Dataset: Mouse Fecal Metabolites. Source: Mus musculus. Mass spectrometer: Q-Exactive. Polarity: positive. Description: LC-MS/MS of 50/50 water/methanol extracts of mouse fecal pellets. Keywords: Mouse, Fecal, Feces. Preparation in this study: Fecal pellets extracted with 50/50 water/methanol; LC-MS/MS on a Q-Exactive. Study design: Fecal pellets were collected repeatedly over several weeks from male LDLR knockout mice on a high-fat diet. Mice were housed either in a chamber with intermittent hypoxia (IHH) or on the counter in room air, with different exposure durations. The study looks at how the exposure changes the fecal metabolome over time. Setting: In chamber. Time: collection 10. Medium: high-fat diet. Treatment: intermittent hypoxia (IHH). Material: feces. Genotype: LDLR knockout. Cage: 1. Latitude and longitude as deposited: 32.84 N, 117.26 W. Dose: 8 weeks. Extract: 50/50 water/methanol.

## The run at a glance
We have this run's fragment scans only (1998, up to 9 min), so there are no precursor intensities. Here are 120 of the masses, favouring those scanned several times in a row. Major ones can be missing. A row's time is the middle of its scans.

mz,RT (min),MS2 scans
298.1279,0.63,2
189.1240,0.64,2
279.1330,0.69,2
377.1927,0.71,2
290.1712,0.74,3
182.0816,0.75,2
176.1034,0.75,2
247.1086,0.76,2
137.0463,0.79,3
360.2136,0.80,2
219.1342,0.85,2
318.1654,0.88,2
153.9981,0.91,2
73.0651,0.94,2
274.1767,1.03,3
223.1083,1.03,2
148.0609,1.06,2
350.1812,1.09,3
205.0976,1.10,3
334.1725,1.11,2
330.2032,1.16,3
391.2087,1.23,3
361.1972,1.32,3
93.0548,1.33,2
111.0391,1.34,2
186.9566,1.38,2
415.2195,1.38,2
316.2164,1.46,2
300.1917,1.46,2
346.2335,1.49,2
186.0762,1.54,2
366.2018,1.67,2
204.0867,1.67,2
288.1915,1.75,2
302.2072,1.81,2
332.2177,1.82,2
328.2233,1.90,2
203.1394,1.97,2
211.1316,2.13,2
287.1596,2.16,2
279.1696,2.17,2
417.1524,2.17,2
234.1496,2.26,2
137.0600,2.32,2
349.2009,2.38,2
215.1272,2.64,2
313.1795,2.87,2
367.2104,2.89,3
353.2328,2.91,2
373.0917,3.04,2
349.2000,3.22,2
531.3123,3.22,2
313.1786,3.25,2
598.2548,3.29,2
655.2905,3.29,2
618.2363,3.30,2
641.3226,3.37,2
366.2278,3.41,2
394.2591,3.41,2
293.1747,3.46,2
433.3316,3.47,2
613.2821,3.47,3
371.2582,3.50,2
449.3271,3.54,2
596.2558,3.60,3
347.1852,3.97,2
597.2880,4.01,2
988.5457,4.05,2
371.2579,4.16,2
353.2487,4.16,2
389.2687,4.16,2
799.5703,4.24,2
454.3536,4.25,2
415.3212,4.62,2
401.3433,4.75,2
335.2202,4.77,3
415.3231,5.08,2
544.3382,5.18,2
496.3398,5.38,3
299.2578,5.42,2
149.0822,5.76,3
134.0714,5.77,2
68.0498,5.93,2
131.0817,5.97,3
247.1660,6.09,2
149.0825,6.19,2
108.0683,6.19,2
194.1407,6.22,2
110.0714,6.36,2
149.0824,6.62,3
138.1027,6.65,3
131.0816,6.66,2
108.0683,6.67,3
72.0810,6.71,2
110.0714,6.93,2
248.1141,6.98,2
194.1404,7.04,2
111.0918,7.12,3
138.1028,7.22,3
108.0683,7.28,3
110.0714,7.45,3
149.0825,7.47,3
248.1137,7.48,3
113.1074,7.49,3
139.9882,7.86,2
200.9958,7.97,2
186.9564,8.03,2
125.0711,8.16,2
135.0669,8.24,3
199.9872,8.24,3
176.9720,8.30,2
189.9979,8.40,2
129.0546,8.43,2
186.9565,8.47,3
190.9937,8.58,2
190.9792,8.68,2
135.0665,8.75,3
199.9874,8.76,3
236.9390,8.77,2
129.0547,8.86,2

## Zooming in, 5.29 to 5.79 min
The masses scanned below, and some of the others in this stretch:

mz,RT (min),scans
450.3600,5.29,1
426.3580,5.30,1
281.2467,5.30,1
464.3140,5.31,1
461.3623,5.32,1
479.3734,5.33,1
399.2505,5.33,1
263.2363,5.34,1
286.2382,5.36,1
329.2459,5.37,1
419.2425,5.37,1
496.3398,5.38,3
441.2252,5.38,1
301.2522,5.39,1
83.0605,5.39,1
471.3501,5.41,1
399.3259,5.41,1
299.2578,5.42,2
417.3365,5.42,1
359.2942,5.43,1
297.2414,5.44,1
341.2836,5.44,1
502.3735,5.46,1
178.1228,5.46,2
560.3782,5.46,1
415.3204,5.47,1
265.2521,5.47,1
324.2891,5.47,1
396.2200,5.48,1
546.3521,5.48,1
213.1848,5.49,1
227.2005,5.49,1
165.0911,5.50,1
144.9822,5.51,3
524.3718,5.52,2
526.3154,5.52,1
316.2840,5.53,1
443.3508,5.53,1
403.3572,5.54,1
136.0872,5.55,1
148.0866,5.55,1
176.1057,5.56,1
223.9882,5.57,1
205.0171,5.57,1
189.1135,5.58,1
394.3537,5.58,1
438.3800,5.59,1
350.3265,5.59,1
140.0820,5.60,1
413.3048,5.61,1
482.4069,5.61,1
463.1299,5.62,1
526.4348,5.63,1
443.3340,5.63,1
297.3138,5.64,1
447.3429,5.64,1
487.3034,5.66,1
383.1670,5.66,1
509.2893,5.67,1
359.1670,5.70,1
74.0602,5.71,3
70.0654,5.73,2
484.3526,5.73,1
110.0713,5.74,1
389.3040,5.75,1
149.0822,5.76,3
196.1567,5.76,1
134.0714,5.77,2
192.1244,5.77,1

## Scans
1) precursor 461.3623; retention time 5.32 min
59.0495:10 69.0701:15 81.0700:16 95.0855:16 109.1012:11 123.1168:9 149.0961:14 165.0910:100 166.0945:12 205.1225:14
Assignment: Likely formula C29H48O4 ([M+H]+, ion C29H49O4+). Confidence 0.73. Likely class: Prenol lipids.
Peak formulas, by exact mass: 59.0495 C3H7O+ | 69.0701 C5H9+ | 81.0700 C6H9+ | 95.0855 C7H11+ | 109.1012 C8H13+ | 123.1168 C9H15+ | 149.0961 C10H13O+ | 165.0910 C10H13O2+ | 205.1225 C13H17O2+
Ranked candidates for C29H48O4 [M+H]+: 13'-carboxy-alpha-tocopherol, Cc1c(C)c2c(c(C)c1O)CCC(C)(CCCC(C)CCCC(C)CCCC(C)C(=O)O)O2 (0.29) | not listed (0.71)

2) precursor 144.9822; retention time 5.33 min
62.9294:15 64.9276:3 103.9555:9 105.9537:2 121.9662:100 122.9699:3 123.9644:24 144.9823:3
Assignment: Reads as inorganic or metal-containing ion. Confidence 0.80.

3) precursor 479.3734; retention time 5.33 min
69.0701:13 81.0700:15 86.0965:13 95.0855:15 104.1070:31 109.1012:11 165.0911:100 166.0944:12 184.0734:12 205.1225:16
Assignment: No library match. No formula scored well. By mass alone: 109.1012 C8H13+, 104.1070 C5H14NO+, 95.0855 C7H11+, 86.0965 C5H12N+, 81.0700 C6H9+, 69.0701 C5H9+. Possible markers: 104.1070 (choline).

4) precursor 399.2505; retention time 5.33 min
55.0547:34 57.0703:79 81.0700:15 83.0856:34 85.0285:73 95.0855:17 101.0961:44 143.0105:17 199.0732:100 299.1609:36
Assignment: [M+H]+ of C18H39O7P, probably Tri(butoxyethyl)phosphate, CCCCOCCOP(=O)(OCCOCCCC)OCCOCCCC. Confidence 0.84.
Peak formulas, by exact mass: 55.0547 C4H7+ | 57.0703 C4H9+ (piece *CCCC) | 81.0700 C6H9+ | 83.0856 C6H11+ | 85.0285 C4H5O2+ | 95.0855 C7H11+ | 101.0961 C6H13O+ (piece *CCOCCCC) | 143.0105 C2H8O5P+ | 199.0732 C6H16O5P+ | 299.1609 C12H28O6P+ (piece *OP(=O)(OCCOCCCC)OCCOCCCC)
Ranked candidates for C18H39O7P [M+H]+: Tri(butoxyethyl)phosphate, CCCCOCCOP(=O)(OCCOCCCC)OCCOCCCC (0.84) | not listed (0.16)

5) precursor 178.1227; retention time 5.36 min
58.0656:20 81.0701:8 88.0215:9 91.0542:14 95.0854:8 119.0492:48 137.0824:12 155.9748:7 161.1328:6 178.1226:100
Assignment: Likely formula C11H16NO ([M]+, ion C11H16NO+). Confidence 0.71.
Peak formulas, by exact mass: 58.0656 C3H8N+ (C8H8O lost) | 81.0701 C6H9+ (C5H7NO lost) | 91.0542 C7H7+ (C4H9NO lost) | 95.0854 C7H11+ (C4H5NO lost) | 119.0492 C8H7O+ (C3H9N lost) | 178.1226 C11H16NO+ (precursor)
Ranked candidates for C11H16NO [M]+: (2-formylphenyl)methyl-trimethylazanium, C[N+](C)(C)Cc1ccccc1C=O (0.33) | trimethyl(phenacyl)azanium, C[N+](C)(C)CC(=O)c1ccccc1 (0.18) | (3-formylphenyl)methyl-trimethylazanium, C[N+](C)(C)Cc1cccc(C=O)c1 (0.16) | (4-formylphenyl)methyl-trimethylazanium, C[N+](C)(C)Cc1ccc(C=O)cc1 (0.05) | not listed (0.28)

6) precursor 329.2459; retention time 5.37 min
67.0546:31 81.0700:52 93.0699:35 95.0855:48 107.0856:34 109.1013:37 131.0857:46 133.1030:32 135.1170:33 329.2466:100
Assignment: Composition C22H33O2+; not identified further. This scan alone may not settle the call. Confidence 0.93.
Peak formulas, by exact mass: 67.0546 C5H7+ | 81.0700 C6H9+ | 93.0699 C7H9+ | 95.0855 C7H11+ | 107.0856 C8H11+ | 109.1013 C8H13+ | 131.0857 C10H11+ (C12H22O2 lost) | 135.1170 C10H15+ (C12H18O2 lost) | 329.2466 C22H33O2+ (precursor)

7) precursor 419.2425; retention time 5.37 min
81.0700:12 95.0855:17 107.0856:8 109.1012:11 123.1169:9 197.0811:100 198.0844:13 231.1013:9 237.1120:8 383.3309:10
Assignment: Likely formula C24H34O6 ([M+H]+, ion C24H35O6+). Confidence 0.83. Likely class: Prenol lipids.
Peak formulas, by exact mass: 81.0700 C6H9+ | 95.0855 C7H11+ | 107.0856 C8H11+ | 109.1012 C8H13+ | 123.1169 C9H15+ | 197.0811 C10H13O4+ | 231.1013 C14H15O3+ (C10H20O3 lost) | 237.1120 C13H17O4+ (C11H18O2 lost)
Ranked candidates for C24H34O6 [M+H]+: COC1=C(OC)C(=O)C(CC=C(C)CCC=C(C)CCCC(C)C(=O)O)=C(C)C1=O (in silico) (0.11) | not listed (0.89)

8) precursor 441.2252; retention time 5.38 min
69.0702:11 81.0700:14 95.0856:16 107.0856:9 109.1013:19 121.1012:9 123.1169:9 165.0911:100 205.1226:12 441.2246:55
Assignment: Elutes with scan 7, and the two masses fit one molecule, C24H34O6, as [M+H]+ there and [M+Na]+ here. That would make the ion C24H34NaO6+.
Peak formulas, by exact mass: 69.0702 C5H9+ | 81.0700 C6H9+ | 95.0856 C7H11+ | 107.0856 C8H11+ | 109.1013 C8H13+ | 121.1012 C9H13+ | 123.1169 C9H15+ | 165.0911 C10H13O2+ | 205.1226 C13H17O2+ | 441.2246 C24H34NaO6+ (precursor)

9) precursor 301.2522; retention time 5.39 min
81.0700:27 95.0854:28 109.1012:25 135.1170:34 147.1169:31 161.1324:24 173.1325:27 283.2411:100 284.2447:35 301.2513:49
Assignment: Tentatively 3alpha-hydroxy-5alpha-pregnan-20-one, CC(=O)C1CCC2C3CCC4CC(O)CCC4(C)C3CCC12C or a related isomer (C21H34O2, [M+H-H2O]+). Confidence 0.51. Likely class: Steroids and steroid derivatives.
Peak formulas, by exact mass: 81.0700 C6H9+ | 95.0854 C7H11+ | 109.1012 C8H13+ (C13H20O lost) | 135.1170 C10H15+ (C11H18O lost) | 147.1169 C11H15+ (C10H18O lost) | 161.1324 C12H17+ (C9H16O lost) | 173.1325 C13H17+ (C8H16O lost) | 283.2411 C21H31+ (H2O lost) | 301.2513 C21H33O+ (precursor)
Ranked candidates: 3alpha-hydroxy-5alpha-pregnan-20-one, CC(=O)C1CCC2C3CCC4CC(O)CCC4(C)C3CCC12C as [M+H-H2O]+ (0.41) | CC(=O)C1CCC2C3CCC4CCCCC4(C)C3CC(O)C12C as [M+H-H2O]+ (0.06) | CC=C1CCC2C3CC=C4CC(O)CCC4(C)C3CCC12C as [M+H]+ (0.04) | CC12CCC3C(CCC4CC(O)CCC43C)C1CCC2CC=O as [M+H-H2O]+ (0.04) | CC(=O)C1CC2C3CCC4CC(O)CCC4(C)C3CCC2(C)C1 as [M+H-H2O]+ (0.03) | not listed (0.42)

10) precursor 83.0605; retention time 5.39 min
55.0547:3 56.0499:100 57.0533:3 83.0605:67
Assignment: Likely formula C4H6N2 ([M+H]+, ion C4H7N2+). Confidence 0.83.
Peak formulas, by exact mass: 56.0499 C3H6N+ (HCN lost) | 83.0605 C4H7N2+ (precursor)
Ranked candidates for C4H6N2 [M+H]+: Fomepizole, Cc1cn[nH]c1 (0.29) | 4-methylimidazole, Cc1cnc[nH]1 (0.08) | 1-Methylimidazole, Cn1ccnc1 (0.08) | 2-Methylimidazole, Cc1ncc[nH]1 (0.04) | not listed (0.51)

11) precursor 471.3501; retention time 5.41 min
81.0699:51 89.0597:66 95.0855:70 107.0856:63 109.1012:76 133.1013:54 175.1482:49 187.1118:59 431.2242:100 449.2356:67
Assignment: Likely formula C30H46O4 ([M+H]+, ion C30H47O4+). This scan alone may not settle the call. Confidence 0.79.
Peak formulas, by exact mass: 81.0699 C6H9+ | 95.0855 C7H11+ | 107.0856 C8H11+ | 109.1012 C8H13+ | 133.1013 C10H13+ | 175.1482 C13H19+ | 187.1118 C13H15O+
Ranked candidates for C30H46O4 [M+H]+: C=C(C)C1CCC2(C(=O)O)CCC3(C)C(CCC4C5(C)CCC(=O)C(C)(C)C5C(O)CC43C)C12 (0.08) | Gypsogenin, CC1(C)CCC2(C(=O)O)CCC3(C)C(=CCC4C5(C)CCC(O)C(C)(C=O)C5CCC43C)C2C1 (0.06) | not listed (0.86)

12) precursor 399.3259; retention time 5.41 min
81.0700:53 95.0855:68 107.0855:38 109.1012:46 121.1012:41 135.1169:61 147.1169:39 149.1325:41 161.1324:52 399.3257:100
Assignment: Likely formula C27H46O4 ([M+H-2H2O]+, ion C27H43O2+). Confidence 0.74. Likely class: Steroids and steroid derivatives.
Peak formulas, by exact mass: 81.0700 C6H9+ | 95.0855 C7H11+ | 107.0855 C8H11+ | 109.1012 C8H13+ | 121.1012 C9H13+ | 135.1169 C10H15+ | 147.1169 C11H15+ | 149.1325 C11H17+ | 161.1324 C12H17+ | 399.3257 C27H43O2+ (precursor)
Ranked candidates: 3beta,7beta-Dihydroxy-5beta-cholestan-26-oic acid, CC(CCCC(C)C1CCC2C3C(O)CC4CC(O)CCC4(C)C3CCC12C)C(=O)O as [M+H-2H2O]+ (0.21) | 3-hydroxy-5-cholestenoic acid, CC(CCCC(C)C1CCC2C3CC=C4CC(O)CCC4(C)C3CCC12C)C(=O)O as [M+H-H2O]+ (0.20) | not listed (0.59)

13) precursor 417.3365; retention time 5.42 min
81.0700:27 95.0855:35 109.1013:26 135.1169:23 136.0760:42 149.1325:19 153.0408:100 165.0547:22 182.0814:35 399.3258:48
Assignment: Comes out with scan 12, and together they fit one molecule, C27H46O4, as [M+H-2H2O]+ there and [M+H-H2O]+ here. The ion is then C27H45O3+.
Peak formulas, by exact mass: 81.0700 C6H9+ | 95.0855 C7H11+ | 109.1013 C8H13+ | 135.1169 C10H15+ | 149.1325 C11H17+ | 165.0547 C9H9O3+ | 399.3258 C27H43O2+ (H2O lost)
Ranked candidates: Calcitriol, C=C1C(=CC=C2CCCC3(C)C2CCC3C(C)CCCC(C)(C)O)CC(O)CC1O as [M+H]+ (0.07) | 3-hydroxy-5-cholestenoic acid, CC(CCCC(C)C1CCC2C3CC=C4CC(O)CCC4(C)C3CCC12C)C(=O)O as [M+H]+ (0.06) | CC(CCC(O)C(C)C(=O)O)C1CCC2C3CCC4CC(O)CCC4(C)C3CCC12C as [M+H-H2O]+ (0.03) | not listed (0.84)

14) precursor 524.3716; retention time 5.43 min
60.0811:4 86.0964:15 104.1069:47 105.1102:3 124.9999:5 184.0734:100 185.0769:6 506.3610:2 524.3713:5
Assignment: [M+H]+ of LPC 18:0, C26H54NO7P (rule-based lipid annotation). The spectrum gives chain length, not branching or attachment site.
Peak formulas, by exact mass: 86.0964 C5H12N+ | 104.1069 C5H14NO+ | 124.9999 C2H6O4P+ | 184.0734 C5H15NO4P+ | 524.3713 C26H55NO7P+ (precursor)

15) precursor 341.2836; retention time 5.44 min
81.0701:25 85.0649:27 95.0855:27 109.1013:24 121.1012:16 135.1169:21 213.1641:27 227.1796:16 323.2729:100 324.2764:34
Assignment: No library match. No formula scored well. Mass differences fit H2O to 323.2729. By mass alone: 135.1169 C10H15+, 121.1012 C9H13+, 109.1013 C8H13+, 95.0855 C7H11+, 81.0701 C6H9+.

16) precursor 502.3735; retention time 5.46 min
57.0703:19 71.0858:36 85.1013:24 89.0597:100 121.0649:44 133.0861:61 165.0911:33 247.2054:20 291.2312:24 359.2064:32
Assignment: Likely formula C27H48O7 ([M+NH4]+, ion C27H52NO7+). Confidence 0.96. Likely class: Benzene and substituted derivatives.
Peak formulas, by exact mass: 57.0703 C4H9+ | 71.0858 C5H11+ | 85.1013 C6H13+ | 121.0649 C8H9O+ | 165.0911 C10H13O2+ | 247.2054 C17H27O+ | 359.2064 C18H31O7+ (C9H21N lost)
Ranked candidates for C27H48O7 [M+NH4]+: CCCCCCC(C)(C)c1ccc(OCCOCCOCCOCCOCCOCCO)cc1 (0.21) | CCCCCCCCCc1ccc(OCCOCCOCCOCCOCCOCCO)cc1 (0.14) | not listed (0.65)

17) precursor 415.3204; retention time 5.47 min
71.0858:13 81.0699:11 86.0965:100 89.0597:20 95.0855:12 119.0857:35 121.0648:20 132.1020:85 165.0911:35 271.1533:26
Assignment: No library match. No formula scored well. By mass alone: 119.0857 C9H11+, 95.0855 C7H11+, 89.0597 C4H9O2+, 86.0965 C5H12N+, 81.0699 C6H9+, 71.0858 C5H11+. Possible markers: 89.0597 (polyethylene glycol unit), 86.0965 (leucine or isoleucine immonium).

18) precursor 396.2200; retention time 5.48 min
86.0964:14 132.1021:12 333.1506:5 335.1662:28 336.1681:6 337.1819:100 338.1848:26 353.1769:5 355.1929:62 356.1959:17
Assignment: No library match. Candidate ion formulas, none certain: C21H34NO4S+ 0.74. If right, neutral C21H33NO4S, [M+H]+. If C21H34NO4S+: peaks explained: 355.1929 C19H31O4S+, 353.1769 C19H29O4S+, 337.1819 C19H29O3S+, 335.1662 C19H27O3S+, 333.1506 C19H25O3S+, 132.1021 C6H14NO2+, 86.0964 C5H12N+.

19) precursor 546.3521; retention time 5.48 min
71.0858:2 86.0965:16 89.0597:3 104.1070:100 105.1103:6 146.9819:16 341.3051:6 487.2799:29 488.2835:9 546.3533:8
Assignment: Elutes with scan 14, and together they fit one molecule, C26H54NO7P, as [M+H]+ there and [M+Na]+ here. So this ion is probably C26H54NNaO7P+.
Peak formulas, by exact mass: 86.0965 C5H12N+ | 104.1070 C5H14NO+ | 146.9819 C2H5NaO4P+ | 341.3051 C21H41O3+ | 487.2799 C23H45NaO7P+ (C3H9N lost) | 546.3533 C26H54NNaO7P+ (precursor)

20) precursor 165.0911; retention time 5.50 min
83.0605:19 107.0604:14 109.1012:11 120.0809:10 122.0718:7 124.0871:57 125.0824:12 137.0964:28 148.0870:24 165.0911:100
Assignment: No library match. No formula scored well. Mass differences fit CO to 137.0964. By mass alone: 120.0809 C8H10N+, 109.1012 C8H13+, 107.0604 C6H7N2+. Possible markers: 120.0809 (phenylalanine immonium).

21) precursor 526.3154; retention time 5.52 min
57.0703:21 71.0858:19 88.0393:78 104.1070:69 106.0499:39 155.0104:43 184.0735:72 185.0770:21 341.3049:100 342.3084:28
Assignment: A weak lead: LPS 18:0, C24H48NO9P, [M+H]+. Confidence 0.92.
Peak formulas, by exact mass: 57.0703 C4H9+ | 71.0858 C5H11+ | 88.0393 C3H6NO2+ | 104.1070 C5H14NO+ | 106.0499 C3H8NO3+ | 155.0104 C3H8O5P+ | 184.0735 C5H15NO4P+ | 341.3049 C21H41O3+ (C3H8NO6P lost)

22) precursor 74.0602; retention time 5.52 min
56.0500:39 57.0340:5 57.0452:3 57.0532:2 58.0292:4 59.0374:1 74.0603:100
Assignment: Likely formula C3H7NO ([M+H]+, ion C3H8NO+). Confidence 0.96.
Peak formulas, by exact mass: 56.0500 C3H6N+ (H2O lost) | 57.0340 C3H5O+ (NH3 lost) | 58.0292 C2H4NO+ (CH4 lost) | 74.0603 C3H8NO+ (precursor)
Ranked candidates for C3H7NO [M+H]+: Aminoacetone, CC(=O)CN (0.42) | Acetone oxime, CC(C)=NO (0.06) | N-Methylacetamide, CNC(C)=O (0.03) | 3-Aminopropanal, NCCC=O (0.03) | not listed (0.46)

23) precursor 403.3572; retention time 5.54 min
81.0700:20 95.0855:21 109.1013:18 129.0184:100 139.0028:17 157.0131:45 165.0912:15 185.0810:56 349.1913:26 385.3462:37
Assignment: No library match. No formula scored well. Mass differences fit H2O to 385.3462. By mass alone: 109.1013 C8H13+, 95.0855 C7H11+, 81.0700 C6H9+.

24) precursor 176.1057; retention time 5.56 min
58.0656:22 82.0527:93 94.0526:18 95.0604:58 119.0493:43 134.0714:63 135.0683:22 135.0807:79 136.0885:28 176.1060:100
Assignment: Best ion formula, uncertain: C11H14NO+. This scan alone may not settle the call.

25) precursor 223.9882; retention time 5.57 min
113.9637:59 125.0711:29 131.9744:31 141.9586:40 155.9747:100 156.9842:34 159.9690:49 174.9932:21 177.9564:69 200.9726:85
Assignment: Reads as inorganic or metal-containing ion. Confidence 0.80.

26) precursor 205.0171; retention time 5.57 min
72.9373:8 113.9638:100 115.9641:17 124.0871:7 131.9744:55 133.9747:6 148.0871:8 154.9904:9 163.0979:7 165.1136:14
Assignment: Likely iron adduct ion: FeC7H9N4+. Confidence 0.77.

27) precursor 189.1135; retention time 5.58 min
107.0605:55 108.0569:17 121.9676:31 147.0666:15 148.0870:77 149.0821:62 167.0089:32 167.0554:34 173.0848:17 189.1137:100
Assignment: Best ion formula, uncertain: C10H13N4+. This scan alone may not settle the call. Confidence 0.86.
Peak formulas, by exact mass: 107.0605 C6H7N2+ (C4H6N2 lost) | 147.0666 C7H7N4+ (C3H6 lost) | 148.0870 C8H10N3+ (C2H3N lost) | 149.0821 C7H9N4+ (C3H4 lost) | 189.1137 C10H13N4+ (precursor)

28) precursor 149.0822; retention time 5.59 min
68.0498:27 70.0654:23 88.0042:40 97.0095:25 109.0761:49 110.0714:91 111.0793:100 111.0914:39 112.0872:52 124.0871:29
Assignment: Composition C7H9N4+; not identified further. This scan alone may not settle the call.

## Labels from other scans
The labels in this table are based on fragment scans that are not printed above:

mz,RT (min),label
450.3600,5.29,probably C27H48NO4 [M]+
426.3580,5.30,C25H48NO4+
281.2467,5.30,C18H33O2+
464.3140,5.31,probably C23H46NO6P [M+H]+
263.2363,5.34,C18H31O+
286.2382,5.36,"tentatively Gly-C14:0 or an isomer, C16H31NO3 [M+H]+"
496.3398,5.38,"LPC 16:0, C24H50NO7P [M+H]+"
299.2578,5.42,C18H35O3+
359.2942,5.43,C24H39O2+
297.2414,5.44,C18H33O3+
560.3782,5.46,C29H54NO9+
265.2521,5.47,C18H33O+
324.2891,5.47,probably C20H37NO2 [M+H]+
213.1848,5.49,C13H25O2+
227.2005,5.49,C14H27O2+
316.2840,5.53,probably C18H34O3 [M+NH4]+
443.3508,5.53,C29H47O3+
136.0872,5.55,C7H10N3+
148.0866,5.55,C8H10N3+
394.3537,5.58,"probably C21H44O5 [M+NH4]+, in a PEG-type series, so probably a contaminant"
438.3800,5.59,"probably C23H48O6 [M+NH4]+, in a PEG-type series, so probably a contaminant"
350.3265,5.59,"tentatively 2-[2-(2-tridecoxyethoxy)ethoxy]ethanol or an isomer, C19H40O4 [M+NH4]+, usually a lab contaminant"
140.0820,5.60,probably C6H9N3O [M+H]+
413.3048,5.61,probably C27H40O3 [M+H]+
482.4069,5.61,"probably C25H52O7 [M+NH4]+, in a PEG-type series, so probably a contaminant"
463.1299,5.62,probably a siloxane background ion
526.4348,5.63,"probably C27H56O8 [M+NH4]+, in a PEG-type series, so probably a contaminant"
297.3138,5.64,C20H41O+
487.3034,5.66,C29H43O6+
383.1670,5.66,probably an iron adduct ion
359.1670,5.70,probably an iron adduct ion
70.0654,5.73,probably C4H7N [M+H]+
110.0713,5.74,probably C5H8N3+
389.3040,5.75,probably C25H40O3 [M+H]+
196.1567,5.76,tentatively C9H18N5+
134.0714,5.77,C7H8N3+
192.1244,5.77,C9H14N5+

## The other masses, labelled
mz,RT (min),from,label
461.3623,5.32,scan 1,probably C29H48O4 [M+H]+
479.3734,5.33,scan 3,unknown
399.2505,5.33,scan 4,"likely Tri(butoxyethyl)phosphate, C18H39O7P [M+H]+, usually a lab contaminant"
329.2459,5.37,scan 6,probably C22H33O2+
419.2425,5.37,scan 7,probably C24H34O6 [M+H]+
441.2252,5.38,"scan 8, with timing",probably [M+Na]+ of the molecule that gives 419.2425 (C24H34O6)
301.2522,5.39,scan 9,"tentatively 3alpha-hydroxy-5alpha-pregnan-20-one or an isomer, C21H34O2 [M+H-H2O]+"
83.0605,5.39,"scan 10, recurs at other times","probably C4H6N2 [M+H]+ (perhaps background, or a peak's tail)"
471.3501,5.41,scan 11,probably C30H46O4 [M+H]+
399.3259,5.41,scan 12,probably C27H46O4 [M+H-2H2O]+
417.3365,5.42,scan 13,C27H45O3+
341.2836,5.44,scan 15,unknown
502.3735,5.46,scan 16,probably C27H48O7 [M+NH4]+
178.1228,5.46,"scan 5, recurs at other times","probably C11H16NO [M]+ (perhaps background, or a peak's tail)"
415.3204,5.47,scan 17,unknown
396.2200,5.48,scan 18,unknown
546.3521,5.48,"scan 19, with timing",probably [M+Na]+ of the molecule that gives 524.3718 (LPC 18:0)
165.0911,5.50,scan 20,unknown
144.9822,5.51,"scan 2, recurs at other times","probably an inorganic or metal-containing ion (perhaps background, or a peak's tail)"
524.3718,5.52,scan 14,"LPC 18:0, C26H54NO7P [M+H]+"
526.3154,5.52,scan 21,"tentatively LPS 18:0, C24H48NO9P [M+H]+"
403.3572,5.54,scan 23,unknown
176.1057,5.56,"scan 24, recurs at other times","tentatively C11H14NO+ (perhaps background, or a peak's tail)"
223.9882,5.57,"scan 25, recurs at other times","probably an inorganic or metal-containing ion (perhaps background, or a peak's tail)"
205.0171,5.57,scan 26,probably an iron adduct ion
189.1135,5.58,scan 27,tentatively C10H13N4+
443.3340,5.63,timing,"probably [M+Na]+ of the molecule that gives 438.3800 (C23H48O6), in a PEG-type series, so probably a contaminant"
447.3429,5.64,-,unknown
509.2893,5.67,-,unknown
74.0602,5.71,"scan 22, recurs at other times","probably C3H7NO [M+H]+ (perhaps background, or a peak's tail)"
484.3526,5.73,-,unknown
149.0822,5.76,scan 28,probably C7H9N4+

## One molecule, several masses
- At 5.37 min, 2 masses probably come from one molecule, C24H34O6: 419.2425 [M+H]+ and 441.2252 [M+Na]+.
- At 5.52 min, 2 masses probably come from one molecule, LPC 18:0 (C26H54NO7P): 524.3718 [M+H]+ and 546.3521 [M+Na]+.
- At 5.59 min, 2 masses probably come from one molecule, C23H48O6, in a PEG-type series, so probably a contaminant: 438.3800 [M+NH4]+ and 443.3340 [M+Na]+.